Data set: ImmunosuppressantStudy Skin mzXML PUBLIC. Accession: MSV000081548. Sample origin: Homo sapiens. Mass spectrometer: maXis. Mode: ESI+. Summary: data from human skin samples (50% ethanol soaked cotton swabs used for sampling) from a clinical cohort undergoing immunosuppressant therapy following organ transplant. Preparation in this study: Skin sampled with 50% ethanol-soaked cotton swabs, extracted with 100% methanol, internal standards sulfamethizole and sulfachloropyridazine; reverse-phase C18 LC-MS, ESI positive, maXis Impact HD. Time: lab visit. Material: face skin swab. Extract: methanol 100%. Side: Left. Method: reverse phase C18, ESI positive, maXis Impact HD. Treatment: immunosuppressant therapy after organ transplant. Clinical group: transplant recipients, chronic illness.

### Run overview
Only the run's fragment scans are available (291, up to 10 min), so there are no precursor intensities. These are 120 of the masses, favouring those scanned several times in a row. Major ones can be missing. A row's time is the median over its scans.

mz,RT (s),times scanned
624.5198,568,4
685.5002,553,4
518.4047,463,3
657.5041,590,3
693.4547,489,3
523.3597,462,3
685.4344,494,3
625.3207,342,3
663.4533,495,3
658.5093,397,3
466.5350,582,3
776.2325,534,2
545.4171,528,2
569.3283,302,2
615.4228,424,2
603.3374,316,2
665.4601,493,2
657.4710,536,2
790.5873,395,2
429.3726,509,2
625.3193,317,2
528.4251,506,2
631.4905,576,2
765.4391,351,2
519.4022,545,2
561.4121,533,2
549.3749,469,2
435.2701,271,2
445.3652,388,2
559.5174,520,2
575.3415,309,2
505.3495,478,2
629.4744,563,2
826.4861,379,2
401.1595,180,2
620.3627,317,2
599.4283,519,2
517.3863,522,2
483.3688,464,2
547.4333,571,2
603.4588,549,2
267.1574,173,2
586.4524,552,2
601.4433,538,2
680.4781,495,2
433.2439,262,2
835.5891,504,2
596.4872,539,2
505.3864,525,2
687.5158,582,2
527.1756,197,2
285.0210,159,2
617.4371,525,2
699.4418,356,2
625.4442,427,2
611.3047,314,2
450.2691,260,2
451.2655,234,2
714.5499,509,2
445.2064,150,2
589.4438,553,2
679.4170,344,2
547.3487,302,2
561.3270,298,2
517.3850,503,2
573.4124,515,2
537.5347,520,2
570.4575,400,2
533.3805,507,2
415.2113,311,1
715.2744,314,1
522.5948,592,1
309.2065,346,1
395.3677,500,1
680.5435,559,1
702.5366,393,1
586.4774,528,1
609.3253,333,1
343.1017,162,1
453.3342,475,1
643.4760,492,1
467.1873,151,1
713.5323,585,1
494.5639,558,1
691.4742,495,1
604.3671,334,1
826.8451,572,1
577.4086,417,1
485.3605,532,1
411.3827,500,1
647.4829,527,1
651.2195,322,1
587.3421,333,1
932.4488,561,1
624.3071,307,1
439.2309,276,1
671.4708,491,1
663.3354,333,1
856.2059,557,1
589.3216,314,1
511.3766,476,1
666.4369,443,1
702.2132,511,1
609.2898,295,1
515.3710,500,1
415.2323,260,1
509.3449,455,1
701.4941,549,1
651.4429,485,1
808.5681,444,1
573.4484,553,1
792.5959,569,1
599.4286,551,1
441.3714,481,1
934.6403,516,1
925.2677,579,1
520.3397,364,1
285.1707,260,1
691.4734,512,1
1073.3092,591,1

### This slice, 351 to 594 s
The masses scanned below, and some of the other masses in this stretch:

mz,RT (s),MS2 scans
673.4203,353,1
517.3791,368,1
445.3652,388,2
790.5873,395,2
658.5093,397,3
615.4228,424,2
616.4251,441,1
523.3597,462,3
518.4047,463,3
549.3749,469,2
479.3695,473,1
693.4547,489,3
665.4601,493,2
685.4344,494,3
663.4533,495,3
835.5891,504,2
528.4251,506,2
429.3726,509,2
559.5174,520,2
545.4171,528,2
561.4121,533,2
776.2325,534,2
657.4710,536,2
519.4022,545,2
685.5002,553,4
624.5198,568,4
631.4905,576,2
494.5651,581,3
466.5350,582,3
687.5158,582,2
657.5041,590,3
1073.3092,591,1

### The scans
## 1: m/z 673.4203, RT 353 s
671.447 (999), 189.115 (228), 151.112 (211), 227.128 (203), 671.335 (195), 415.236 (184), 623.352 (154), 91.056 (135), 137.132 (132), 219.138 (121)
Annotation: Fragments with one fitting formula: 151.112 C10H15O+, 137.132 C10H17+. No confident formula. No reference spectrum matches.

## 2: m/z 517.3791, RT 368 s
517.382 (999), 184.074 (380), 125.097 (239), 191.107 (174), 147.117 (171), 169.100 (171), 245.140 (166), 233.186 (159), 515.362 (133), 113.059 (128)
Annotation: Fragments with one fitting formula: 147.117 C11H15+, 125.097 C8H13O+. No confident formula. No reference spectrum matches.

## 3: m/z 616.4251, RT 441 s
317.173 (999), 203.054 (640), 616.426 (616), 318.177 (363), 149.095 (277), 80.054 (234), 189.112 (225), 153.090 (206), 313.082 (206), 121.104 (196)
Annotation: No confident formula. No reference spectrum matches.

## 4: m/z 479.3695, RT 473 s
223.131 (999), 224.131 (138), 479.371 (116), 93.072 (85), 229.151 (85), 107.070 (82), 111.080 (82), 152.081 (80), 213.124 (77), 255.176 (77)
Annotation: Fragments with one fitting formula: 107.070 C4H11O3+. No confident formula. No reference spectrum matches.

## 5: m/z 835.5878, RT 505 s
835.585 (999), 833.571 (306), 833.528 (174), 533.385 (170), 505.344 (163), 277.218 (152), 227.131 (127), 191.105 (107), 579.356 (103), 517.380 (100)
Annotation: No confident formula. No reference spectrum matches.

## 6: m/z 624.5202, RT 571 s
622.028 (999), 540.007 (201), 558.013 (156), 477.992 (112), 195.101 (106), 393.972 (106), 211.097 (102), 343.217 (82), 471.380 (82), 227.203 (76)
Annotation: Ion formula probably C37H70NO6+. A better scan would help confirm this. Some main peaks are unassigned, so the spectrum may be mixed.

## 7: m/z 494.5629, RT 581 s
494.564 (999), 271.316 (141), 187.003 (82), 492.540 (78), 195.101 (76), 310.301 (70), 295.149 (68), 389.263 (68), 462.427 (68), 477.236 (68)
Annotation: Ion formula probably C34H72N+. A better scan would help confirm this.

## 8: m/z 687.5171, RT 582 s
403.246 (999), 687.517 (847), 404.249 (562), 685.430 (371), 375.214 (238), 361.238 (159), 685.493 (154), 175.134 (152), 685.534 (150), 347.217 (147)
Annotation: Ion formula probably C42H71O7+. A better scan would help confirm this.

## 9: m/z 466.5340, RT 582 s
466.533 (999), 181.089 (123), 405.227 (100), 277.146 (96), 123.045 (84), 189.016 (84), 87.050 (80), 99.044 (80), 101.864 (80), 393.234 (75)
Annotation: Ion formula probably C32H68N+.

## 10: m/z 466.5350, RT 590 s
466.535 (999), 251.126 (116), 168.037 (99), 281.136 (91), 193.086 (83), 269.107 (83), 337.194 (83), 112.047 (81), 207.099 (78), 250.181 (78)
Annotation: Ion formula probably C32H68N+. A better scan would help confirm this.

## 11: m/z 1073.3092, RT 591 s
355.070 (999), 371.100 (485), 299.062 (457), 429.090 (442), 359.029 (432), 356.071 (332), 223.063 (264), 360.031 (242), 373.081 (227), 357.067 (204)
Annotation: Likely siloxane background ion. (p = 0.95)

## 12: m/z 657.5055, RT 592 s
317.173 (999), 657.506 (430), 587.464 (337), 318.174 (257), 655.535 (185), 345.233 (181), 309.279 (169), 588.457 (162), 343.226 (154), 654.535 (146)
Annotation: Ion formula probably C36H74KO7+. This ion alone may not settle the call.

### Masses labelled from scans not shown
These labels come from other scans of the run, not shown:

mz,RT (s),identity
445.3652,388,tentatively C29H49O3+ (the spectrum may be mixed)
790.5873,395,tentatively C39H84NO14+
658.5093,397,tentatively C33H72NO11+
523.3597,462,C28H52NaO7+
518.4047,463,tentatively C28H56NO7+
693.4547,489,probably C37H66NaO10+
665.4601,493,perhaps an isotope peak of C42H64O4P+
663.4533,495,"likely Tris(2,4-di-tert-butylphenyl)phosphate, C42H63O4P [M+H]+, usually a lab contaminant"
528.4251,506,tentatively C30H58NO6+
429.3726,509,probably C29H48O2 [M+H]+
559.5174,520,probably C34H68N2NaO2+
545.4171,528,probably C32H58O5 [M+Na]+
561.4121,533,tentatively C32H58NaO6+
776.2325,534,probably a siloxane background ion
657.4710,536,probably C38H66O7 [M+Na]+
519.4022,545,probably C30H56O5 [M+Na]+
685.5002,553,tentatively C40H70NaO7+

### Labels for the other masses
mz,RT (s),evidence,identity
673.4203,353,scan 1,unassigned
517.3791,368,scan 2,unassigned
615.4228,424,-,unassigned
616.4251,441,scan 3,unassigned
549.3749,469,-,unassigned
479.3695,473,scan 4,unassigned
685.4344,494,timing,"probably [M+Na]+ of the molecule that gives 663.4533 (likely Tris(2,4-di-tert-butylphenyl)phosphate), usually a lab contaminant"
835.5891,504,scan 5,unassigned
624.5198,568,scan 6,tentatively C37H70NO6+ (the spectrum may be mixed)
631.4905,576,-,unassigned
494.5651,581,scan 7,tentatively C34H72N+
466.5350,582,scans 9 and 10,tentatively C32H68N+
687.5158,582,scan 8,tentatively C42H71O7+
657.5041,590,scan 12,tentatively C36H74KO7+
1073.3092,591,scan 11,probably a siloxane background ion

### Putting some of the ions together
- At 495 s, 2 masses probably come from one molecule, likely Tris(2,4-di-tert-butylphenyl)phosphate (C42H63O4P), usually a lab contaminant: 663.4533 [M+H]+ and 685.4344 [M+Na]+.